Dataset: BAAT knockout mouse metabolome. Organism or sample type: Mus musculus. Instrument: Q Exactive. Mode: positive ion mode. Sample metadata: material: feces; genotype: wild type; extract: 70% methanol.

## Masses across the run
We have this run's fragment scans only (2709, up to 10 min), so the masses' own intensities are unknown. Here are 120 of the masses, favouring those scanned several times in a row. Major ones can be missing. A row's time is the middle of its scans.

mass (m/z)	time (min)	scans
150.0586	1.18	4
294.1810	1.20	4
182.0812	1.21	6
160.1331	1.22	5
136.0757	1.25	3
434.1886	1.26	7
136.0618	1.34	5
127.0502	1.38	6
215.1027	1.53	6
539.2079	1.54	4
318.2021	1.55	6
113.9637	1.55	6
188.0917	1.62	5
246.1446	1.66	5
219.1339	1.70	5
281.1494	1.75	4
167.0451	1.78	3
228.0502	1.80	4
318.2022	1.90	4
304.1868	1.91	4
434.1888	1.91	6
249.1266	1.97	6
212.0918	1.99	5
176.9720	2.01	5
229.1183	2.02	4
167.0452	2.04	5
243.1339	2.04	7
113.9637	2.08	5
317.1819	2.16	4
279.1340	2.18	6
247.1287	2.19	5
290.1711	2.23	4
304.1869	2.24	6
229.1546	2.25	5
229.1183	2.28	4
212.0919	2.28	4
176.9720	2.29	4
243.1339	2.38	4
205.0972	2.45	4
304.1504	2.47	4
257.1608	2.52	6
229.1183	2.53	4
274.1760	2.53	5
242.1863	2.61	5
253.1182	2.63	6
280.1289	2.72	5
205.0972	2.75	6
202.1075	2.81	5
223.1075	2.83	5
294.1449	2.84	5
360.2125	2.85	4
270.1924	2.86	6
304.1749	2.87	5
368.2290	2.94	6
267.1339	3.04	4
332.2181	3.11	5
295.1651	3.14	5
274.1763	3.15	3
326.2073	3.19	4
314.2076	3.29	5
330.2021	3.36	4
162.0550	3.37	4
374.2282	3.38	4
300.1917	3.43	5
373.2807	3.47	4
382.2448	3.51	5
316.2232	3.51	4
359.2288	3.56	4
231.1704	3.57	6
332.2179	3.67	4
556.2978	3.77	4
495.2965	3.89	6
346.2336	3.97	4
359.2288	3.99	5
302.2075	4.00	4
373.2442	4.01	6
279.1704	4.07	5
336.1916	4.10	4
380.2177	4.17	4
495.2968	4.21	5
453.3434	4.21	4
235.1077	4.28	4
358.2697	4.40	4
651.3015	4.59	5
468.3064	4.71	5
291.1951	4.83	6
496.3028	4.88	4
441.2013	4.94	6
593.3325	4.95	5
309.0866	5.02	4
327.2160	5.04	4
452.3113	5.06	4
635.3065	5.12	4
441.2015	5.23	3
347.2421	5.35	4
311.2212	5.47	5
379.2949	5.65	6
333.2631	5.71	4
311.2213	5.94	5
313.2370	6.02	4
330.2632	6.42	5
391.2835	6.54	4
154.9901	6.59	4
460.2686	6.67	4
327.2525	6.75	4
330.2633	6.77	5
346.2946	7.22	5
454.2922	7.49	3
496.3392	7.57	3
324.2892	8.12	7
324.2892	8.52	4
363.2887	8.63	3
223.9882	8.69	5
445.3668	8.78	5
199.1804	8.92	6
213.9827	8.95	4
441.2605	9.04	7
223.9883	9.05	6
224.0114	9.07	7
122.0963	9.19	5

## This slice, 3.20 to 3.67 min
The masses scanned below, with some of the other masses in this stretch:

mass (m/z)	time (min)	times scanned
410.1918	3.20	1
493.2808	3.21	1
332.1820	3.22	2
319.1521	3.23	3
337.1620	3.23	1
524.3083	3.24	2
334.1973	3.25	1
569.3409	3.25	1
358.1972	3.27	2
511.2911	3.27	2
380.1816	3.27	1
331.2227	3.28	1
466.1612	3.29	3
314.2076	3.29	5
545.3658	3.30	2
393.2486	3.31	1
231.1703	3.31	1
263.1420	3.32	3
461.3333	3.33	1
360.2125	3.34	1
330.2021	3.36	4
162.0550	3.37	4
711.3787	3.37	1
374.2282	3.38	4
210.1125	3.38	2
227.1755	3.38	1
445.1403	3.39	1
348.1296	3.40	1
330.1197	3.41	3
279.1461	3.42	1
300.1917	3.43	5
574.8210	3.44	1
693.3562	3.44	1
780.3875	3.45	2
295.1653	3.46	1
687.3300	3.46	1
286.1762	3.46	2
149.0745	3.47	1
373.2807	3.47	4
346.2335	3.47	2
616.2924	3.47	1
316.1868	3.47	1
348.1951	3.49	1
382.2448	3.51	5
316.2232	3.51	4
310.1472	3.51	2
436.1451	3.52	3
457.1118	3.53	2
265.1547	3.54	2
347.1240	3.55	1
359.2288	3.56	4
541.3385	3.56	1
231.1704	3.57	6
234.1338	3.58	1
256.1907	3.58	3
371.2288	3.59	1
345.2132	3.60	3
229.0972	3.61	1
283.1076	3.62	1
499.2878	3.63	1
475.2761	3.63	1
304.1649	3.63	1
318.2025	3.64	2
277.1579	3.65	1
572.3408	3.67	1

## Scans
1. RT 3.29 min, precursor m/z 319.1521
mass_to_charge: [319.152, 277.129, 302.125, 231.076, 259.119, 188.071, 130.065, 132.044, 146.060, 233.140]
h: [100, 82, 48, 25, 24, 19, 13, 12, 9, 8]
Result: Ion formula probably C14H19N6O3+. This scan alone may not settle the call.
Assigned peaks:
  319.152 precursor
  302.125 C14H16N5O3+
  277.129 C13H17N4O3+
  259.119 C13H15N4O2+
  233.140 C12H17N4O+
  231.076 C12H11N2O3+
  188.071 C11H10NO2+
  146.060 C9H8NO+
  132.044 C8H6NO+
  130.065 C9H8N+

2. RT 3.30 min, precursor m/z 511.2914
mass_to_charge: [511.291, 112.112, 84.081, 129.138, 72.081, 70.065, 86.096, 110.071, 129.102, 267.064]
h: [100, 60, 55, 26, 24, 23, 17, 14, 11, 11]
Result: Ion formula probably C28H39N4O5+. Another ion of the same compound would help confirm this.
Assigned peaks:
  511.291 precursor
  267.064 C16H11O4+
  129.138 C7H17N2+
  129.102 C6H13N2O+
  112.112 C7H14N+
  110.071 C5H8N3+
  86.096 C5H12N+
  84.081 C5H10N+
  72.081 C4H10N+
  70.065 C4H8N+

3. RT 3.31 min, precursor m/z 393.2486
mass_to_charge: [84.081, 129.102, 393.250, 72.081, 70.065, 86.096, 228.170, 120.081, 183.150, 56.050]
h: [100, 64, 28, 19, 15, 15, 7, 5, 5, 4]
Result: [M+H]+ of C20H32N4O4; probably Val-Lys-Phe, CC(C)C(N)C(=O)NC(CCCCN)C(=O)NC(Cc1ccccc1)C(=O)O or a near isomer. Class: Polypeptides.
Assigned peaks:
  393.250 precursor
  228.170 C11H22N3O2+
  183.150 C10H19N2O+
  129.102 C6H13N2O+
  120.081 C8H10N+
  86.096 C5H12N+
  84.081 C5H10N+
  72.081 C4H10N+
  70.065 C4H8N+
  56.050 C3H6N+

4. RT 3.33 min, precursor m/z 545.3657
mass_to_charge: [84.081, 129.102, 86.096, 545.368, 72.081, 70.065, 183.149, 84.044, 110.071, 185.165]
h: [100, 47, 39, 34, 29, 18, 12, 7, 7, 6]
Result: Likely formula C25H48N6O7 ([M+H]+, ion C25H49N6O7+). Class: Carboxylic acids and derivatives.
Structure candidates for C25H48N6O7 [M+H]+, most likely first:
  CCC(C)C(NC(=O)C(NC(=O)C(NC(=O)C(N)CCCCN)C(C)C)C(C)C)C(=O)NC(CO)C(=O)O (in silico) 0.09
  CC(C)CC(NC(=O)C(NC(=O)C(NC(=O)C(N)CCCCN)C(C)C)C(C)C)C(=O)NC(CO)C(=O)O (in silico) 0.03
  other 0.88
Assigned peaks:
  545.368 precursor
  185.165 C10H21N2O+
  183.149 C10H19N2O+
  129.102 C6H13N2O+
  110.071 C5H8N3+
  86.096 C5H12N+
  84.081 C5H10N+
  84.044 C4H6NO+
  72.081 C4H10N+
  70.065 C4H8N+

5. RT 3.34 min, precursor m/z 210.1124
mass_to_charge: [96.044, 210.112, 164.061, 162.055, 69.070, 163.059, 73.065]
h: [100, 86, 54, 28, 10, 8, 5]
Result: Ion formula probably C11H16NO3+.
Structure candidates for C11H15NO3 [M+H]+, most likely first:
  2-(3-hydroxypyridin-1-ium-1-yl)-4-methylpentanoate, CC(C)CC(C(=O)[O-])[n+]1cccc(O)c1 0.14
  other 0.86
Assigned peaks:
  210.112 precursor
  162.055 C9H8NO2+
  96.044 C5H6NO+
  73.065 C4H9O+
  69.070 C5H9+

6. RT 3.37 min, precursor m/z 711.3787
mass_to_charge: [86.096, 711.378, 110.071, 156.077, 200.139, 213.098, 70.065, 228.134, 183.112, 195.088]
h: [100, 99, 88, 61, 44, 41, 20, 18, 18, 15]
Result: Small ions: 156.077 C6H10N3O2+, 110.071 C5H8N3+, 86.096 C5H12N+, 70.065 C4H8N+.

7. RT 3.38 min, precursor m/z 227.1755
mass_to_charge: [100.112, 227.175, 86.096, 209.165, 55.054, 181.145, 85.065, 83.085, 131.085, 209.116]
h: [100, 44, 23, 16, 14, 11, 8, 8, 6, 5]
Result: Ion formula probably C12H23N2O2+.
Assigned peaks:
  227.175 precursor
  209.165 C12H21N2O+
  131.085 C10H11+
  100.112 C6H14N+
  86.096 C5H12N+
  85.065 C5H9O+
  83.085 C6H11+
  55.054 C4H7+

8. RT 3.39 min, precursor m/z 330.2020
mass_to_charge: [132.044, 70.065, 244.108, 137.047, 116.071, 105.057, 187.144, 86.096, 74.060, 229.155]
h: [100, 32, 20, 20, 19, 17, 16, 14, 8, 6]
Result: Likely formula C15H27N3O5 ([M+H]+, ion C15H28N3O5+). Class: Carboxylic acids and derivatives.
Structure candidates for C15H27N3O5 [M+H]+, most likely first:
  Thr-Leu-Pro, CC(C)CC(NC(=O)C(N)C(C)O)C(=O)N1CCCC1C(=O)O 0.09
  Thr-Ile-Pro, CCC(C)C(NC(=O)C(N)C(C)O)C(=O)N1CCCC1C(=O)O 0.09
  other 0.82
Assigned peaks:
  229.155 C11H21N2O3+
  187.144 C9H19N2O2+
  137.047 C7H7NO2+•
  132.044 C8H6NO+
  116.071 C5H10NO2+
  105.057 C7H7N+•
  86.096 C5H12N+
  74.060 C3H8NO+
  70.065 C4H8N+

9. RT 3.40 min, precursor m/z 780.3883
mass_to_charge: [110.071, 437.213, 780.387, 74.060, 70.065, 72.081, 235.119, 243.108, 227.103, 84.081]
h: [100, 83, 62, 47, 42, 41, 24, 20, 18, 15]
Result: Ion formula probably C34H54N9O12+.
Structure candidates for C34H53N9O12 [M+H]+, most likely first:
  CC(=O)NC(C(=O)NC(C(=O)NC(C(=O)N1CCCC1C(=O)N1CCCC1C(=O)NC(Cc1cnc[nH]1)C(=O)NC(CO)C(=O)O)C(C)C)C(C)O)C(C)O (in silico) 0.14
  other 0.86
Assigned peaks:
  780.387 precursor
  235.119 C11H15N4O2+
  110.071 C5H8N3+
  84.081 C5H10N+
  74.060 C3H8NO+
  72.081 C4H10N+
  70.065 C4H8N+

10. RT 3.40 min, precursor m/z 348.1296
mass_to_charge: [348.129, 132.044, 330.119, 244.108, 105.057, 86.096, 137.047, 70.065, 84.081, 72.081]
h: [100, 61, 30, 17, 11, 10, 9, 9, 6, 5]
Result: Ion formula probably C15H18N5O5+. Another ion of the same compound would help confirm this.
Assigned peaks:
  348.129 precursor
  330.119 C15H16N5O4+
  244.108 C13H14N3O2+
  137.047 C7H7NO2+•
  132.044 C8H6NO+
  105.057 C7H7N+•
  86.096 C5H12N+
  84.081 C5H10N+
  72.081 C4H10N+
  70.065 C4H8N+

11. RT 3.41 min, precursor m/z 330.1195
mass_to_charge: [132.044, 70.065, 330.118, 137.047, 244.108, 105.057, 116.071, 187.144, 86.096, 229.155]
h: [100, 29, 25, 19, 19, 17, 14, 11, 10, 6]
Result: Likely formula C15H15N5O4 ([M+H]+, ion C15H16N5O4+).
Assigned peaks:
  330.118 precursor
  244.108 C13H14N3O2+
  137.047 C7H7NO2+•
  132.044 C8H6NO+
  116.071 C5H10NO2+
  105.057 C7H7N+•
  70.065 C4H8N+

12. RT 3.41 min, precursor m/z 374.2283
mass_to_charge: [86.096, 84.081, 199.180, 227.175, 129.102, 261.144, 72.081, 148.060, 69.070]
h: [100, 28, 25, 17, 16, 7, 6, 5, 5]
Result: Tentatively Ile-Ile-Glu, CCC(C)C(N)C(=O)NC(C(=O)NC(CCC(=O)O)C(=O)O)C(C)CC or a related isomer (C17H31N3O6, [M+H]+).
Structure candidates for C17H31N3O6 [M+H]+, most likely first:
  Ile-Ile-Glu, CCC(C)C(N)C(=O)NC(C(=O)NC(CCC(=O)O)C(=O)O)C(C)CC 0.17
  Leu-Leu-Glu, CC(C)CC(N)C(=O)NC(CC(C)C)C(=O)NC(CCC(=O)O)C(=O)O 0.10
  Ile-Leu-Glu, CCC(C)C(N)C(=O)NC(CC(C)C)C(=O)NC(CCC(=O)O)C(=O)O 0.07
  Leu-Ile-Glu, CCC(C)C(NC(=O)C(N)CC(C)C)C(=O)NC(CCC(=O)O)C(=O)O 0.05
  other 0.61
Assigned peaks:
  261.144 C11H21N2O5+
  227.175 C12H23N2O2+
  199.180 C11H23N2O+
  148.060 C5H10NO4+
  129.102 C6H13N2O+
  86.096 C5H12N+
  84.081 C5H10N+
  72.081 C4H10N+
  69.070 C5H9+

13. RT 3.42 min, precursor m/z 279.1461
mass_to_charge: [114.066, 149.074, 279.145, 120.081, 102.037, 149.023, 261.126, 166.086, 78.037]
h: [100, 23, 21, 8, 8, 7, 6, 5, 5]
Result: Ion formula probably C13H19N4O3+.
Assigned peaks:
  279.145 precursor
  166.086 C9H12NO2+
  149.023 C8H5O3+
  120.081 C8H10N+
  114.066 C4H8N3O+

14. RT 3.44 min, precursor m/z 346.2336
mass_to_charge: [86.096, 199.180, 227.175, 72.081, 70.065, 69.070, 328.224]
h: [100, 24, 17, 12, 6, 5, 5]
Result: Tentatively Leu-Leu-Thr, CC(C)CC(N)C(=O)NC(CC(C)C)C(=O)NC(C(=O)O)C(C)O or a related isomer (C16H31N3O5, [M+H]+). Class: Polypeptides.
Assigned peaks:
  328.224 C16H30N3O4+
  227.175 C12H23N2O2+
  199.180 C11H23N2O+
  86.096 C5H12N+
  72.081 C4H10N+
  70.065 C4H8N+
  69.070 C5H9+

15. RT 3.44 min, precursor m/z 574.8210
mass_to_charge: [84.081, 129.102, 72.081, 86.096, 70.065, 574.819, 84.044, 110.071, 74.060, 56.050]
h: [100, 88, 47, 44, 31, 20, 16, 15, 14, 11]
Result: Small ions: 129.102 C6H13N2O+, 110.071 C5H8N3+, 86.096 C5H12N+, 84.081 C5H10N+, 84.044 C4H6NO+, 74.060 C3H8NO+, 72.081 C4H10N+, 70.065 C4H8N+, 56.050 C3H6N+.

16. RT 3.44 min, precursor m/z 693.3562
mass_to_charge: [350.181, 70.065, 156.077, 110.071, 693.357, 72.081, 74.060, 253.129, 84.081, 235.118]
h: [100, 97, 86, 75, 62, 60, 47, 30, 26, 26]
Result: Likely formula C31H48N8O10 ([M+H]+, ion C31H49N8O10+).
Structure candidates for C31H48N8O10 [M+H]+, most likely first:
  CC(=O)NC(C(=O)NC(C(=O)NC(C(=O)N1CCCC1C(=O)N1CCCC1C(=O)NC(Cc1cnc[nH]1)C(=O)O)C(C)C)C(C)O)C(C)O (in silico) 0.19
  other 0.81
Assigned peaks:
  693.357 precursor
  156.077 C6H10N3O2+
  110.071 C5H8N3+
  84.081 C5H10N+
  74.060 C3H8NO+
  72.081 C4H10N+
  70.065 C4H8N+

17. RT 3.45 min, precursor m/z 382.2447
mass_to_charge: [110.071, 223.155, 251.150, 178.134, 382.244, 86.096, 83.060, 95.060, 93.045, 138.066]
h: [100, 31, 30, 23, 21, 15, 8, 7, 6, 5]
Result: Likely formula C18H31N5O4 ([M+H]+, ion C18H32N5O4+). Class: Polypeptides.
Structure candidates for C18H31N5O4 [M+H]+, most likely first:
  CC(C)CC(N)C(=O)NC(Cc1cnc[nH]1)C(=O)NC(CC(C)C)C(=O)O 0.15
  CCC(C)C(NC(=O)C(Cc1cnc[nH]1)NC(=O)C(N)CC(C)C)C(=O)O 0.09
  CCC(C)C(N)C(=O)NC(Cc1cnc[nH]1)C(=O)NC(CC(C)C)C(=O)O 0.05
  CCC(C)C(N)C(=O)NC(Cc1cnc[nH]1)C(=O)NC(C(=O)O)C(C)CC 0.04
  other 0.67
Assigned peaks:
  382.244 precursor
  251.150 C12H19N4O2+
  223.155 C11H19N4O+
  178.134 C10H16N3+
  138.066 C6H8N3O+
  110.071 C5H8N3+
  95.060 C5H7N2+
  93.045 C5H5N2+
  86.096 C5H12N+
  83.060 C4H7N2+

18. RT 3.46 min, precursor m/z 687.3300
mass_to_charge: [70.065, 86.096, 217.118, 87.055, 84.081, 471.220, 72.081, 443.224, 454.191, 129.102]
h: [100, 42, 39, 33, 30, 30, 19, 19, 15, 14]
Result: Likely formula C28H46N8O12 ([M+H]+, ion C28H47N8O12+). Class: Polypeptides.
Assigned peaks:
  454.191 C18H32NO12+
  217.118 C9H17N2O4+
  129.102 C6H13N2O+
  87.055 C3H7N2O+
  86.096 C5H12N+
  84.081 C5H10N+
  72.081 C4H10N+
  70.065 C4H8N+

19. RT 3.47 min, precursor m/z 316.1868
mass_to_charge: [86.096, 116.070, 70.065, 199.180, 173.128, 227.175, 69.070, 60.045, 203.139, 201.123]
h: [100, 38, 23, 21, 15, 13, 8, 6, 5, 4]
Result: Likely formula C14H25N3O5 ([M+H]+, ion C14H26N3O5+). Class: Carboxylic acids and derivatives.
Structure candidates for C14H25N3O5 [M+H]+, most likely first:
  Ser-Ile-Pro, CCC(C)C(NC(=O)C(N)CO)C(=O)N1CCCC1C(=O)O 0.17
  Ser-Leu-Pro, CC(C)CC(NC(=O)C(N)CO)C(=O)N1CCCC1C(=O)O 0.05
  Ile-Ser-Pro, CCC(C)C(N)C(=O)NC(CO)C(=O)N1CCCC1C(=O)O 0.05
  other 0.73
Assigned peaks:
  227.175 C12H23N2O2+
  203.139 C9H19N2O3+
  201.123 C9H17N2O3+
  199.180 C11H23N2O+
  173.128 C8H17N2O2+
  116.070 C5H10NO2+
  86.096 C5H12N+
  70.065 C4H8N+
  69.070 C5H9+
  60.045 C2H6NO+

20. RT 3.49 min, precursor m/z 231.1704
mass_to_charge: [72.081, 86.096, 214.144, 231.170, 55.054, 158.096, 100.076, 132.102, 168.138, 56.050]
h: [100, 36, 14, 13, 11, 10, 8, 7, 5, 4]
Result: Likely formula C11H22N2O3 ([M+H]+, ion C11H23N2O3+). Class: Carboxylic acids and derivatives.
Structure candidates for C11H22N2O3 [M+H]+, most likely first:
  Valylleucine, CC(C)CC(NC(=O)C(N)C(C)C)C(=O)O 0.20
  ValylIsoleucine, CCC(C)C(NC(=O)C(N)C(C)C)C(=O)O 0.08
  2-(5-aminopentanoylamino)-4-methylpentanoic acid, CC(C)CC(NC(=O)CCCCN)C(=O)O 0.05
  other 0.67
Assigned peaks:
  231.170 precursor
  214.144 C11H20NO3+
  168.138 C10H18NO+
  132.102 C6H14NO2+
  100.076 C5H10NO+
  86.096 C5H12N+
  72.081 C4H10N+
  56.050 C3H6N+
  55.054 C4H7+

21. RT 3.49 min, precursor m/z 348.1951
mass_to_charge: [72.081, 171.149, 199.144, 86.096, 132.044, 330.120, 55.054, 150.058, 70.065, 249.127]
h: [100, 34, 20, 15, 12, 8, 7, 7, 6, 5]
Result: Tentatively Val-Val-Met, CSCCC(NC(=O)C(NC(=O)C(N)C(C)C)C(C)C)C(=O)O or a related isomer (C15H29N3O4S, [M+H]+).
Assigned peaks:
  249.127 C10H21N2O3S+
  199.144 C10H19N2O2+
  171.149 C9H19N2O+
  150.058 C5H12NO2S+
  132.044 C8H6NO+
  86.096 C5H12N+
  72.081 C4H10N+
  70.065 C4H8N+
  55.054 C4H7+

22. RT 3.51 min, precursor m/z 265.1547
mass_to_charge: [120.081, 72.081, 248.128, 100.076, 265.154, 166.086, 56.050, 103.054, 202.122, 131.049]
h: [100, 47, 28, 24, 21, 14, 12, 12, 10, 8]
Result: [M+H]+ of C14H20N2O3, probably 2-(5-aminopentanoylamino)-3-phenylpropanoic acid, NCCCCC(=O)NC(Cc1ccccc1)C(=O)O. Class: Carboxylic acids and derivatives.
Structure candidates for C14H20N2O3 [M+H]+, most likely first:
  2-(5-aminopentanoylamino)-3-phenylpropanoic acid, NCCCCC(=O)NC(Cc1ccccc1)C(=O)O 0.73
  other 0.27
Assigned peaks:
  265.154 precursor
  248.128 C14H18NO3+
  202.122 C13H16NO+
  166.086 C9H12NO2+ (piece *NC(Cc1ccccc1)C(=O)O)
  131.049 C9H7O+
  120.081 C8H10N+ phenylalanine immonium
  103.054 C8H7+
  100.076 C5H10NO+ (piece *C(=O)CCCCN)
  72.081 C4H10N+ (piece *CCCCN)
  56.050 C3H6N+

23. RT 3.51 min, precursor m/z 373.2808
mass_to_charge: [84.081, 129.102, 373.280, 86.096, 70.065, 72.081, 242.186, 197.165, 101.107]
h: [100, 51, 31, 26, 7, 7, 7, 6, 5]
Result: Tentatively Leu-Lys-Leu, CC(C)CC(N)C(=O)NC(CCCCN)C(=O)NC(CC(C)C)C(=O)O or a related isomer (C18H36N4O4, [M+H]+). Class: Polypeptides.
Assigned peaks:
  373.280 precursor
  242.186 C12H24N3O2+
  197.165 C11H21N2O+
  129.102 C6H13N2O+
  101.107 C5H13N2+
  86.096 C5H12N+
  84.081 C5H10N+
  72.081 C4H10N+
  70.065 C4H8N+

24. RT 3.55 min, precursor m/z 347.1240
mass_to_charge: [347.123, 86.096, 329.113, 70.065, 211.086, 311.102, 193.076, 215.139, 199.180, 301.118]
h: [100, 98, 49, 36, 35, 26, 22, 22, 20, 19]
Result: Likely formula C17H18N2O6 ([M+H]+, ion C17H19N2O6+).
Structure candidates for C17H18N2O6 [M+H]+, most likely first:
  O=C(O)c1cc2c([nH]c3ccccc32)c(C(O)CC(O)C(O)CO)n1 (in silico) 0.18
  other 0.82
Assigned peaks:
  347.123 precursor
  329.113 C17H17N2O5+
  311.102 C17H15N2O4+
  301.118 C16H17N2O4+
  211.086 C13H11N2O+
  193.076 C13H9N2+
  86.096 C5H12N+
  70.065 C4H8N+

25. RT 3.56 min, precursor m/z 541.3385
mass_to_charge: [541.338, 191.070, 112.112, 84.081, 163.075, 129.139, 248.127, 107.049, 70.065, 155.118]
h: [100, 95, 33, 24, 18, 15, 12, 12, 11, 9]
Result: Likely formula C30H44N4O5 ([M+H]+, ion C30H45N4O5+).
Assigned peaks:
  541.338 precursor
  248.127 C14H18NO3+
  191.070 C11H11O3+
  163.075 C10H11O2+
  155.118 C8H15N2O+
  129.139 C7H17N2+
  112.112 C7H14N+
  107.049 C7H7O+
  84.081 C5H10N+
  70.065 C4H8N+

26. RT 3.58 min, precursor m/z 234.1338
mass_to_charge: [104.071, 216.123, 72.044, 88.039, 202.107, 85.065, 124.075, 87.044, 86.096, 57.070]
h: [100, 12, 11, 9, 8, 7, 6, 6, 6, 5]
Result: [M+H]+ of C10H19NO5; best candidate, uncertain: Methyl pantothenate, COC(=O)CCNC(=O)C(O)C(C)(C)CO. Class: Carboxylic acids and derivatives.
Structure candidates for C10H19NO5 [M+H]+, most likely first:
  Methyl pantothenate, COC(=O)CCNC(=O)C(O)C(C)(C)CO 0.64
  other 0.36
Assigned peaks:
  216.123 C10H18NO4+
  202.107 C9H16NO4+
  124.075 C7H10NO+
  104.071 C4H10NO2+
  88.039 C3H6NO2+
  87.044 C4H7O2+
  86.096 C5H12N+
  85.065 C5H9O+
  72.044 C3H6NO+
  57.070 C4H9+

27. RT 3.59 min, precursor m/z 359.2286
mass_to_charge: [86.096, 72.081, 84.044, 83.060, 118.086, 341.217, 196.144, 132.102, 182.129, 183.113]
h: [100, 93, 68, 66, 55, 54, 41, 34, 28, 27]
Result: Tentatively Gln-Val-Leu, CC(C)CC(NC(=O)C(NC(=O)C(N)CCC(N)=O)C(C)C)C(=O)O or a related isomer (C16H30N4O5, [M+H]+).
Structure candidates for C16H30N4O5 [M+H]+, most likely first:
  Gln-Val-Leu, CC(C)CC(NC(=O)C(NC(=O)C(N)CCC(N)=O)C(C)C)C(=O)O 0.26
  Gln-Val-Ile, CCC(C)C(NC(=O)C(NC(=O)C(N)CCC(N)=O)C(C)C)C(=O)O 0.07
  other 0.67
Assigned peaks:
  341.217 C16H29N4O4+
  196.144 C10H18N3O+
  183.113 C9H15N2O2+
  182.129 C9H16N3O+
  132.102 C6H14NO2+
  118.086 C5H12NO2+
  86.096 C5H12N+
  84.044 C4H6NO+
  83.060 C4H7N2+
  72.081 C4H10N+

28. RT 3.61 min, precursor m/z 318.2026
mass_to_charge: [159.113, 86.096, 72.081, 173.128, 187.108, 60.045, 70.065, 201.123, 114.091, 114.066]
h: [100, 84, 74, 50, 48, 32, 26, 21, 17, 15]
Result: Likely formula C14H27N3O5 ([M+H]+, ion C14H28N3O5+). Class: Carboxylic acids and derivatives.
Structure candidates for C14H27N3O5 [M+H]+, most likely first:
  Ser-Val-Ile, CCC(C)C(NC(=O)C(NC(=O)C(N)CO)C(C)C)C(=O)O 0.20
  Ser-Val-Leu, CC(C)CC(NC(=O)C(NC(=O)C(N)CO)C(C)C)C(=O)O 0.15
  Ser-Leu-Val, CC(C)CC(NC(=O)C(N)CO)C(=O)NC(C(=O)O)C(C)C 0.07
  other 0.58
Assigned peaks:
  201.123 C9H17N2O3+
  187.108 C8H15N2O3+
  173.128 C8H17N2O2+
  159.113 C7H15N2O2+
  114.091 C6H12NO+
  114.066 C4H8N3O+
  86.096 C5H12N+
  72.081 C4H10N+
  70.065 C4H8N+
  60.045 C2H6NO+

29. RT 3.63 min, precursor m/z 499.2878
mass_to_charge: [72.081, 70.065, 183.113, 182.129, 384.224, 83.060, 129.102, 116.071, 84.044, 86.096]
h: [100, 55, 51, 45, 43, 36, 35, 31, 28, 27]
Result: Comes out with scan 20, and the two masses fit one molecule, C11H22N2O3, as [M+H]+ there and [2M+K]+ here. Without that clue: Likely formula C22H38N6O7 ([M+H]+, ion C22H39N6O7+). Class: Polypeptides.
Structure candidates for C22H38N6O7 [M+H]+, most likely first:
  CC(C)C(NC(=O)C(N)CCC(N)=O)C(=O)NCC(=O)NC(C(=O)N1CCCC1C(=O)O)C(C)C (in silico) 0.12
  other 0.88
Assigned peaks:
  384.224 C17H30N5O5+
  183.113 C9H15N2O2+
  182.129 C9H16N3O+
  129.102 C6H13N2O+
  116.071 C5H10NO2+
  86.096 C5H12N+
  84.044 C4H6NO+
  83.060 C4H7N2+
  72.081 C4H10N+
  70.065 C4H8N+

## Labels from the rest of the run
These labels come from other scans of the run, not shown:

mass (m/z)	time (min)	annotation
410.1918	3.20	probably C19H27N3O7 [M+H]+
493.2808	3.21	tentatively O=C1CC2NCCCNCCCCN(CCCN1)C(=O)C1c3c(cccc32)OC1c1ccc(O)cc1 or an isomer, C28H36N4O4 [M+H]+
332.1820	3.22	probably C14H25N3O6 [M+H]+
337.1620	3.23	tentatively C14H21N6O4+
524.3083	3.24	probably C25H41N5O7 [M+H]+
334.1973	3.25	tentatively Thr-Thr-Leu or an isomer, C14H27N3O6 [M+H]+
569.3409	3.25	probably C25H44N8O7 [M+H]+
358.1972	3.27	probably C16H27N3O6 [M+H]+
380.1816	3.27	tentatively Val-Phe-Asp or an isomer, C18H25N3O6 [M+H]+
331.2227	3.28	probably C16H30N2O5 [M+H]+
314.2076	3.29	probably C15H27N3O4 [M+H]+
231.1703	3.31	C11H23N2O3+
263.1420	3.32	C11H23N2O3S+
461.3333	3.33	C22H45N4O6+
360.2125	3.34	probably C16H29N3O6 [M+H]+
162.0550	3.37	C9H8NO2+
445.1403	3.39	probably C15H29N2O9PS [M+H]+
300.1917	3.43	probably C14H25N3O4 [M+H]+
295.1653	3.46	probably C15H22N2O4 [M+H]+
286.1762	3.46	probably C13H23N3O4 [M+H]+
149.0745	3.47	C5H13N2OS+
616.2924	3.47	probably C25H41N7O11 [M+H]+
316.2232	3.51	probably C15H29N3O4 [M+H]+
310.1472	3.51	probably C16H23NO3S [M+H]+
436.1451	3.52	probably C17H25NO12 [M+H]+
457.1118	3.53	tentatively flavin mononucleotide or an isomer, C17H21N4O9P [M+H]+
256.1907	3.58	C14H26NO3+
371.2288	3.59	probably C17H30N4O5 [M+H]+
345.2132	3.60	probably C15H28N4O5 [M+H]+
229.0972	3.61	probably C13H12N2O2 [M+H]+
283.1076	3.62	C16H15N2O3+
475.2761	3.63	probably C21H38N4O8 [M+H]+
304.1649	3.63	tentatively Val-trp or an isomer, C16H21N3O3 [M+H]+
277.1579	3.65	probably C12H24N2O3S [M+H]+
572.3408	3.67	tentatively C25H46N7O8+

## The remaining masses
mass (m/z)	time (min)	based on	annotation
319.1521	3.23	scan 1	tentatively C14H19N6O3+
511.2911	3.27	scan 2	tentatively C28H39N4O5+
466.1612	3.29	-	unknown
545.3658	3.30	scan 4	probably C25H48N6O7 [M+H]+
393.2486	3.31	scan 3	likely Val-Lys-Phe or an isomer, C20H32N4O4 [M+H]+
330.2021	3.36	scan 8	probably C15H27N3O5 [M+H]+
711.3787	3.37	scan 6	unknown
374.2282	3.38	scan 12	tentatively Ile-Ile-Glu or an isomer, C17H31N3O6 [M+H]+
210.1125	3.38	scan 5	tentatively C11H16NO3+
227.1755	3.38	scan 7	tentatively C12H23N2O2+
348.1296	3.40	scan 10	tentatively C15H18N5O5+
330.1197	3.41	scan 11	probably C15H15N5O4 [M+H]+
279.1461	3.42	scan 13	tentatively C13H19N4O3+
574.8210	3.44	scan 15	unknown
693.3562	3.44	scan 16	probably C31H48N8O10 [M+H]+
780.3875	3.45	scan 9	tentatively C34H54N9O12+
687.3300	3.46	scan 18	probably C28H46N8O12 [M+H]+
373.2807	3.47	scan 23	tentatively Leu-Lys-Leu or an isomer, C18H36N4O4 [M+H]+
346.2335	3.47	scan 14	tentatively Leu-Leu-Thr or an isomer, C16H31N3O5 [M+H]+
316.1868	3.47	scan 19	probably C14H25N3O5 [M+H]+
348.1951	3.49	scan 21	tentatively Val-Val-Met or an isomer, C15H29N3O4S [M+H]+
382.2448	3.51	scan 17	probably C18H31N5O4 [M+H]+
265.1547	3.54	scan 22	likely 2-(5-aminopentanoylamino)-3-phenylpropanoic acid, C14H20N2O3 [M+H]+
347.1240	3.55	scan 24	probably C17H18N2O6 [M+H]+
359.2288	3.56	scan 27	tentatively Gln-Val-Leu or an isomer, C16H30N4O5 [M+H]+
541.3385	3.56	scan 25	probably C30H44N4O5 [M+H]+
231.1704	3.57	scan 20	probably C11H22N2O3 [M+H]+
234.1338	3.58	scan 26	tentatively Methyl pantothenate, C10H19NO5 [M+H]+
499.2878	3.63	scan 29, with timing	probably C22H38N6O7 [M+H]+, though it may just be [2M+K]+ of the molecule that gives 231.1704 (C11H22N2O3)
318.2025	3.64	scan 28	probably C14H27N3O5 [M+H]+